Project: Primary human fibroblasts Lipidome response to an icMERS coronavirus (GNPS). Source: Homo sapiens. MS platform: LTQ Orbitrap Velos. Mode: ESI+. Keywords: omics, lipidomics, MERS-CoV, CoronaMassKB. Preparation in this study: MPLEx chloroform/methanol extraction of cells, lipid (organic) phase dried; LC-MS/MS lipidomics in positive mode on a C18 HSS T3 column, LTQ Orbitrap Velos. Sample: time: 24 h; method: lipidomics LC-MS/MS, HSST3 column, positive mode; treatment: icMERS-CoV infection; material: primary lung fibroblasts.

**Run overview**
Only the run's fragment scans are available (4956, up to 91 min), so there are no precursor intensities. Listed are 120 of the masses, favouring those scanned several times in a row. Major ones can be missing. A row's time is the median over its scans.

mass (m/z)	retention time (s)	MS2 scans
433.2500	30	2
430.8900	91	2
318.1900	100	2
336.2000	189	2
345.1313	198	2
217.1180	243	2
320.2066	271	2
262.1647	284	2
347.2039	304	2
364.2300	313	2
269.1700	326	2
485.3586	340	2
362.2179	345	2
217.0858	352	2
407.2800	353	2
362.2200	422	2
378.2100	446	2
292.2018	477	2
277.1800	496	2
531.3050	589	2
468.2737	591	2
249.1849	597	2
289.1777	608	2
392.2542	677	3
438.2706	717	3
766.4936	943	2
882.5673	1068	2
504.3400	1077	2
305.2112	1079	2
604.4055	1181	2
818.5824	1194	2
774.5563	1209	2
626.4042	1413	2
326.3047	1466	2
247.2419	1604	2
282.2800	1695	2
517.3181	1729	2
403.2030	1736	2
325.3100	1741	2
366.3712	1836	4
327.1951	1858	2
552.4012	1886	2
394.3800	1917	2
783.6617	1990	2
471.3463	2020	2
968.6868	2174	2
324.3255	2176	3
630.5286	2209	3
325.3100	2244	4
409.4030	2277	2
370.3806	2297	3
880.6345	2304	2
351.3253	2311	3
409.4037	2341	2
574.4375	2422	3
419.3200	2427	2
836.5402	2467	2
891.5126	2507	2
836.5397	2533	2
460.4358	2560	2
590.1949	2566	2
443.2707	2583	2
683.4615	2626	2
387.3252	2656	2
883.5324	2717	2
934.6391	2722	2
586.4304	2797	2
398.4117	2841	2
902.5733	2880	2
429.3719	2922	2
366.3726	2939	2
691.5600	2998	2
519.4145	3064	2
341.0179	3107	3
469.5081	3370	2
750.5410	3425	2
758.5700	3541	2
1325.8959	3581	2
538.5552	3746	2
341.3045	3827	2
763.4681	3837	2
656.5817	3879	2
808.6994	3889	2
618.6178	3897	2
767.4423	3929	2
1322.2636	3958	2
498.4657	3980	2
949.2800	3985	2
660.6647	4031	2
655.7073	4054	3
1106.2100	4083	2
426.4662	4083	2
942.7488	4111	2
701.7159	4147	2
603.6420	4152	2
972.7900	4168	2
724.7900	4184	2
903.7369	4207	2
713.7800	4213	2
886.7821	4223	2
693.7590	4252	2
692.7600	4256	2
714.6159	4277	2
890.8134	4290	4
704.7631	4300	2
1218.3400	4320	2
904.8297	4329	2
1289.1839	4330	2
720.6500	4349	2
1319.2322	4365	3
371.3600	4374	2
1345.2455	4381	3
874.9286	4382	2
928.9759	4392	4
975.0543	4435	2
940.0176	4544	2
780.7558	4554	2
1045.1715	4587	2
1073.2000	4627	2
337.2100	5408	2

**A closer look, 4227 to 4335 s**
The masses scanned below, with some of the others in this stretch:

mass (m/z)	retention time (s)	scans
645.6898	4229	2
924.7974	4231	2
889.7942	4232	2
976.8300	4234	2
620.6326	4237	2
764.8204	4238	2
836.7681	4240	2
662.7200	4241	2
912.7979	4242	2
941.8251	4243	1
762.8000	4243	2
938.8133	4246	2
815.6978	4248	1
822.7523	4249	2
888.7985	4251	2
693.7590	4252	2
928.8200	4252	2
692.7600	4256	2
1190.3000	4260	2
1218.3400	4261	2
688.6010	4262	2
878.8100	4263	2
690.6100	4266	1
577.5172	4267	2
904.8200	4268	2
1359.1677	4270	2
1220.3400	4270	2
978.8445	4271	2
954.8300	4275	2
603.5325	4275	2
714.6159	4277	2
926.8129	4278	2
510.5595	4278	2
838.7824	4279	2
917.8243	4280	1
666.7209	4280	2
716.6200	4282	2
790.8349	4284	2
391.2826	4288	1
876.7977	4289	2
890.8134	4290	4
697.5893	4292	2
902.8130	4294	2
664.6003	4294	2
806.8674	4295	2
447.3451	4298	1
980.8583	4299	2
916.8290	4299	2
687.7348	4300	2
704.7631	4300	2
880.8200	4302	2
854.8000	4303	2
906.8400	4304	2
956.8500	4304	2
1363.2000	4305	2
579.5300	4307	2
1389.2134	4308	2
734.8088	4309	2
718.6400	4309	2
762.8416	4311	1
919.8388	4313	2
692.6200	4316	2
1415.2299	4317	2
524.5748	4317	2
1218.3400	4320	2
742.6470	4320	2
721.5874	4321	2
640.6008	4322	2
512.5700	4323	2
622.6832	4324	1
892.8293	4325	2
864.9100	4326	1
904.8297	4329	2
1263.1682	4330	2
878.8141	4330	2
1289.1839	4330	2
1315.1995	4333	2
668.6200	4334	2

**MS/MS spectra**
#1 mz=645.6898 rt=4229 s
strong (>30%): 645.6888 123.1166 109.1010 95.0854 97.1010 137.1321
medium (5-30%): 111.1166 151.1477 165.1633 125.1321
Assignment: Formula candidates: C45H89O+ 0.55. Top candidate: [M+H]+ of C45H88O. If C45H89O+: assigned ions: 165.1633 C12H21+, 151.1477 C11H19+, 137.1321 C10H17+, 125.1321 C9H17+, 123.1166 C9H15+, 111.1166 C8H15+, 109.1010 C8H13+, 97.1010 C7H13+, 95.0854 C7H11+. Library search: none.

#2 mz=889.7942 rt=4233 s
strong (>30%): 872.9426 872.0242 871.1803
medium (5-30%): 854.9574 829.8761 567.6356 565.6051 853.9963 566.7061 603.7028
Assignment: Tentative composition C55H105N2O6+. This ion alone may not settle the call.

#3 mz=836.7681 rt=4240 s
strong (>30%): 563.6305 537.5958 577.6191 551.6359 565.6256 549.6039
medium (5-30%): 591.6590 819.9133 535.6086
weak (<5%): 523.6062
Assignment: The ion is C52H102NO6+. A better scan would help confirm this.

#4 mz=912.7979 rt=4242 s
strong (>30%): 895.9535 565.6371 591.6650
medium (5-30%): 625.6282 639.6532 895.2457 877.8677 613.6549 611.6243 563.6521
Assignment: Tentative composition C58H106NO6+.

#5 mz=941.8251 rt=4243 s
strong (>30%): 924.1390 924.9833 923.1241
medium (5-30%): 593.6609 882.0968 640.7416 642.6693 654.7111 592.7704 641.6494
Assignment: Tentative composition C59H109N2O6+. This ion alone may not settle the call.

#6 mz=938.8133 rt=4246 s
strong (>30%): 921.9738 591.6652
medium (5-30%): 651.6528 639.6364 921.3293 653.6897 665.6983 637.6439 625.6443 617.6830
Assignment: Tentative composition C60H108NO6+. Much of the strong signal is not assigned to this ion.

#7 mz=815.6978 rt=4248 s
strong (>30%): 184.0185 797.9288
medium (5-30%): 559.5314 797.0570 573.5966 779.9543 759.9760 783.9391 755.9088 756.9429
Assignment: Tentative composition C47H96N2O6P+.

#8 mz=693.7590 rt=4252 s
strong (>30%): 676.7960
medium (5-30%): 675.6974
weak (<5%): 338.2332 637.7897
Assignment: Likely inorganic or metal-containing ion.

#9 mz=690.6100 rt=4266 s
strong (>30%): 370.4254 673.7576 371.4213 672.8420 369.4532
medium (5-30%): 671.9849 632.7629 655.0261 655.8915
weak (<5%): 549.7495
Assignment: Likely inorganic or metal-containing ion.

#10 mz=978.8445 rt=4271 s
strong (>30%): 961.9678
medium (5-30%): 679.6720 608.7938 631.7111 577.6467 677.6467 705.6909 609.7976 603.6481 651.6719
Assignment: Tentative composition C63H112NO6+.

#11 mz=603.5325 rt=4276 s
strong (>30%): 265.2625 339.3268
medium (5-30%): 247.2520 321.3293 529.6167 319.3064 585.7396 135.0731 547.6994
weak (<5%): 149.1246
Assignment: The ion is C39H71O4+. A better scan would help confirm this.

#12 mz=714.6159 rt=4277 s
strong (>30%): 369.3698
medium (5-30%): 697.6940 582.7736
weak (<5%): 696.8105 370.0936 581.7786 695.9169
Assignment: Likely the lipid CE 22:6 (C49H76O2, [M+NH4]+). A better scan would help confirm this.
Annotated peaks:
- 369.3698: C24H49O2+

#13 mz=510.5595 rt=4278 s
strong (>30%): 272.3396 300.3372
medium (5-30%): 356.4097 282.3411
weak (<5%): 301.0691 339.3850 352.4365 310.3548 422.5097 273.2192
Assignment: The ion is C34H72NO+. A better scan would help confirm this.

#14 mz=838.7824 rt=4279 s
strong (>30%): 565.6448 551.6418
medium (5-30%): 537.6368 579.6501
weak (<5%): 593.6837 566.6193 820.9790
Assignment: The ion is C52H104NO6+. A better scan would help confirm this.

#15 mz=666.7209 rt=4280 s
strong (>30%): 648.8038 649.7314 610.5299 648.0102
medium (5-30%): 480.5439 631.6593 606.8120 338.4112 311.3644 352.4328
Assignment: Likely inorganic or metal-containing ion.

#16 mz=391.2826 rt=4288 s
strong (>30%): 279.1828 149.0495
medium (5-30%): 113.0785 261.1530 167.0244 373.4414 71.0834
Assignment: Likely siloxane background ion. A better scan would help confirm this.

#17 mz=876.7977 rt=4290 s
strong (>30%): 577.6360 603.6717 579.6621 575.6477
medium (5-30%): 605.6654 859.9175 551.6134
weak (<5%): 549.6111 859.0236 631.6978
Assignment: The ion is C55H106NO6+. A better scan would help confirm this.

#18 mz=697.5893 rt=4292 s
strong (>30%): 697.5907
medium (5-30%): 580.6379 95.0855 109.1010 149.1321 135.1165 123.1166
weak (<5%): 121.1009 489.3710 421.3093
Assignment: Fragments with one fitting formula: 149.1321 C11H17+, 135.1165 C10H15+, 123.1166 C9H15+, 121.1009 C9H13+, 109.1010 C8H13+, 95.0855 C7H11+. No formula scored well. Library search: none.

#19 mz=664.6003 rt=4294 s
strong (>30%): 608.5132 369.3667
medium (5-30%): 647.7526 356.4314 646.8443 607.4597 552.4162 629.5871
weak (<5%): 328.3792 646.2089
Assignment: Likely inorganic or metal-containing ion. A better scan would help confirm this.

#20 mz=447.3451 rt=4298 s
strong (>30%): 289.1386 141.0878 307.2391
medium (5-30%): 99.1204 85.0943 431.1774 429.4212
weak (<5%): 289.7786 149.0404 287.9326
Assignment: Tentative composition C28H47O4+. A better scan would help confirm this. Much of the strong signal is not assigned to this ion.

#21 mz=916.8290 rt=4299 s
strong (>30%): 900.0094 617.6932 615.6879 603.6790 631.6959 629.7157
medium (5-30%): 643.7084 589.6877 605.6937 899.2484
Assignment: Tentative composition C58H110NO6+.

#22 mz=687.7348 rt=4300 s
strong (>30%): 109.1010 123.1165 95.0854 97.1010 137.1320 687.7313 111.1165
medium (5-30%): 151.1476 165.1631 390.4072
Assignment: Fragments with one fitting formula: 165.1631 C12H21+, 151.1476 C11H19+, 137.1320 C10H17+, 123.1165 C9H15+, 111.1165 C8H15+, 109.1010 C8H13+, 97.1010 C7H13+, 95.0854 C7H11+. Formula candidates: C48H95O+ 0.35. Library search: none.

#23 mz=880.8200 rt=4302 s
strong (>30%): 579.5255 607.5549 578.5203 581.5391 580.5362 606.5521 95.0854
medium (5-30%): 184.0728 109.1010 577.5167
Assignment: Tentative composition C55H108NO6+. The selected precursor is its M+2 isotope peak.

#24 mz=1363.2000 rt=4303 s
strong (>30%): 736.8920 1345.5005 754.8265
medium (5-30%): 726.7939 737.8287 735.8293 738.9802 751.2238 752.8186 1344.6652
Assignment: Tentative composition C94H156NO4+. This ion alone may not settle the call. Much of the strong signal is not assigned to this ion.

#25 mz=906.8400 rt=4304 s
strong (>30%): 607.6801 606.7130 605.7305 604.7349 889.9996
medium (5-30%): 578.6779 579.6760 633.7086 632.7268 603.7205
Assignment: Tentative composition C57H112NO6+. A better scan would help confirm this.

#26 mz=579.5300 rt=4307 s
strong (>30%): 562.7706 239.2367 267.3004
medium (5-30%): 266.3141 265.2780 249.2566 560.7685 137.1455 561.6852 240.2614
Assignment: The ion is C37H71O4+. A better scan would help confirm this.

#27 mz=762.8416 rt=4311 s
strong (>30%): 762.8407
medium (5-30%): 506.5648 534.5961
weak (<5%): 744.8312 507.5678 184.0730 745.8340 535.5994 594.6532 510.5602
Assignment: Tentatively hexadecyl-hydroxy-dioctadecylazanium, CCCCCCCCCCCCCCCCCC[N+](O)(CCCCCCCCCCCCCCCC)CCCCCCCCCCCCCCCCCC or a related isomer (C52H108NO, [M]+).
Annotated peaks:
- 506.5648: C35H72N+
- 510.5602: C34H72NO+
- 534.5961: C37H76N+
- 594.6532: C40H84NO+ loss of C12H24
- 744.8312: C52H106N+ loss of H2O
- 762.8407: C52H108NO+ precursor

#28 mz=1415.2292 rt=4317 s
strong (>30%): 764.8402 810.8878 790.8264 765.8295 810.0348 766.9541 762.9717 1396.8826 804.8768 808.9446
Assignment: Tentative composition C98H160NO4+. This ion alone may not settle the call. Much of the strong signal is not assigned to this ion.

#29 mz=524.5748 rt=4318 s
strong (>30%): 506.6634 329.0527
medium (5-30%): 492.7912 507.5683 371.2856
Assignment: The ion is C35H74NO+. A better scan would help confirm this.

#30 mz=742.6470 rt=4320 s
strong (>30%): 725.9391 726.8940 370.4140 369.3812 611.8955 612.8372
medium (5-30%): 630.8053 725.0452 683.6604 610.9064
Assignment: The ion is C51H84NO2+. A better scan would help confirm this. Much of the strong signal is not assigned to this ion.

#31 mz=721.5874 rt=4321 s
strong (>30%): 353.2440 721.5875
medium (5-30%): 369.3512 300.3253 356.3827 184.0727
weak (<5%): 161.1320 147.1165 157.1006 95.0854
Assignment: A weak lead: CE 22:5, C49H78O2, [M+Na]+.
Annotated peaks:
- 353.2440: C22H34NaO2+
- 369.3512: C27H45+
- 721.5875: C49H78NaO2+ precursor

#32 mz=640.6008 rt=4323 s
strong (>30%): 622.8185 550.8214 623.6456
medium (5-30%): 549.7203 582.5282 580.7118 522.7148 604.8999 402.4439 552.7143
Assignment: Likely inorganic or metal-containing ion.

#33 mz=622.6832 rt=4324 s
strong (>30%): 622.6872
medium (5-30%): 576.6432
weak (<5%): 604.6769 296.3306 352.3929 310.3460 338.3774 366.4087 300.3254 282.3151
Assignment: C42H88NO+; most likely C42H87NO as [M+H]+. No structure assigned.
Annotated peaks:
- 282.3151: C19H40N+
- 296.3306: C20H42N+
- 300.3254: C19H42NO+
- 310.3460: C21H44N+
- 338.3774: C23H48N+
- 352.3929: C24H50N+
- 366.4087: C25H52N+
- 576.6432: C40H82N+ loss of C2H6O
- 604.6769: C42H86N+ loss of H2O
- 622.6872: C42H88NO+ precursor

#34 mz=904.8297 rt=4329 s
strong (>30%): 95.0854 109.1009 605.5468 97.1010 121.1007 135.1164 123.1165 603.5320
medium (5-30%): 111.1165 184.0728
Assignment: [M+NH4]+ of TG 54:2, C57H106O6 (rule-based lipid annotation). Sum composition; the individual chains are not resolved.
Annotated peaks:
- 95.0854: C7H11+
- 97.1010: C7H13+
- 109.1009: C8H13+
- 111.1165: C8H15+
- 121.1007: C9H13+
- 123.1165: C9H15+
- 135.1164: C10H15+
- 603.5320: C39H71O4+
- 605.5468: C39H73O4+

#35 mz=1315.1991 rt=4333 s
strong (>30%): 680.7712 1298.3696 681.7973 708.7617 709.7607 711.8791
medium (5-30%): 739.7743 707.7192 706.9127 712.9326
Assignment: Tentative composition C90H156NO4+. This ion alone may not settle the call. Much of the strong signal is not assigned to this ion.

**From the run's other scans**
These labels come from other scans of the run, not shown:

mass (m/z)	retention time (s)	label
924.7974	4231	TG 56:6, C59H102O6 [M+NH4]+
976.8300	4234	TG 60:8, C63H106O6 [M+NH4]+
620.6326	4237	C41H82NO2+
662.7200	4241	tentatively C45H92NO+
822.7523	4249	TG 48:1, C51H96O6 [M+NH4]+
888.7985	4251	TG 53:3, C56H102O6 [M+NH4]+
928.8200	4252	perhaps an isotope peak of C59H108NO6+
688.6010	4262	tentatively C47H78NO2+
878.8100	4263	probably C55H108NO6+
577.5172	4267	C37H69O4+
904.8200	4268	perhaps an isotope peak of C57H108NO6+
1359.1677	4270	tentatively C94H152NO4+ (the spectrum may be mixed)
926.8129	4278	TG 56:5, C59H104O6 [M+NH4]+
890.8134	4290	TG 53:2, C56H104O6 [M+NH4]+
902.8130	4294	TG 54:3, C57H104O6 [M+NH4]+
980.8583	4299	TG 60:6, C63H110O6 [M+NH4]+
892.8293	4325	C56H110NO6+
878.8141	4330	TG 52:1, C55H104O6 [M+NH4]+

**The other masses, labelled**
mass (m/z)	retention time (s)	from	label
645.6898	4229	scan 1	no label
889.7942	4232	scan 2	tentatively C55H105N2O6+
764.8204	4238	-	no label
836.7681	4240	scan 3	probably C52H102NO6+
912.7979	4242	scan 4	tentatively C58H106NO6+
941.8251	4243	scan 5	tentatively C59H109N2O6+
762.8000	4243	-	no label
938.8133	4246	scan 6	tentatively C60H108NO6+ (the spectrum may be mixed)
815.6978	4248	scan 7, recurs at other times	tentatively C47H96N2O6P+ (perhaps background, or a peak's tail)
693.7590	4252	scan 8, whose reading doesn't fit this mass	no label
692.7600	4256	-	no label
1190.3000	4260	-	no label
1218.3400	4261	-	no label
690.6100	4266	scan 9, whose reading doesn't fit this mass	no label
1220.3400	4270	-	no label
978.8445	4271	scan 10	tentatively C63H112NO6+
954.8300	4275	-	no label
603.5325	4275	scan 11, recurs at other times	probably C39H71O4+ (perhaps background, or a peak's tail)
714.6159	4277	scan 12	likely CE 22:6, C49H76O2 [M+NH4]+
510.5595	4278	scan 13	probably C34H72NO+
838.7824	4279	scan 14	probably C52H104NO6+
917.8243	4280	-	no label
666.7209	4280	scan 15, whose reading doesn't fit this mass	no label
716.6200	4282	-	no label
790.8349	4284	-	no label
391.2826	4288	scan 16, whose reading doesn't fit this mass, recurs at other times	no label (perhaps background, or a peak's tail)
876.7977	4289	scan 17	probably C55H106NO6+
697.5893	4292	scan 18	no label
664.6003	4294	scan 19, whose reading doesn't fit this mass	no label
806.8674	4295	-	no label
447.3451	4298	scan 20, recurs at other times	tentatively C28H47O4+ (the spectrum may be mixed) (perhaps background, or a peak's tail)
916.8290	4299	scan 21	tentatively C58H110NO6+
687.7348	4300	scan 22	no label
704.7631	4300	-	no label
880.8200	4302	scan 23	perhaps an isotope peak of C55H108NO6+
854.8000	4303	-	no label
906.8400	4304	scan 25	tentatively C57H112NO6+
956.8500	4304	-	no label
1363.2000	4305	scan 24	tentatively C94H156NO4+ (the spectrum may be mixed)
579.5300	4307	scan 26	probably C37H71O4+
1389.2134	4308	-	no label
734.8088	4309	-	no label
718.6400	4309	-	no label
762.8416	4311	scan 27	tentatively hexadecyl-hydroxy-dioctadecylazanium or an isomer, C52H108NO [M]+, usually a lab contaminant
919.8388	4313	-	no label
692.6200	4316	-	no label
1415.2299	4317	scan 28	tentatively C98H160NO4+ (the spectrum may be mixed)
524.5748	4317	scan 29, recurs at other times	probably C35H74NO+ (perhaps background, or a peak's tail)
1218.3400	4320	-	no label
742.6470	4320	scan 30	probably C51H84NO2+ (the spectrum may be mixed)
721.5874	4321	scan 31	tentatively CE 22:5, C49H78O2 [M+Na]+
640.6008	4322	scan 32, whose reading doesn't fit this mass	no label
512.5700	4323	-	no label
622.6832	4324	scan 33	probably C42H87NO [M+H]+
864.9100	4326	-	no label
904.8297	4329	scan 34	TG 54:2, C57H106O6 [M+NH4]+
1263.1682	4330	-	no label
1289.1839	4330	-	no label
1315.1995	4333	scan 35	tentatively C90H156NO4+ (the spectrum may be mixed)
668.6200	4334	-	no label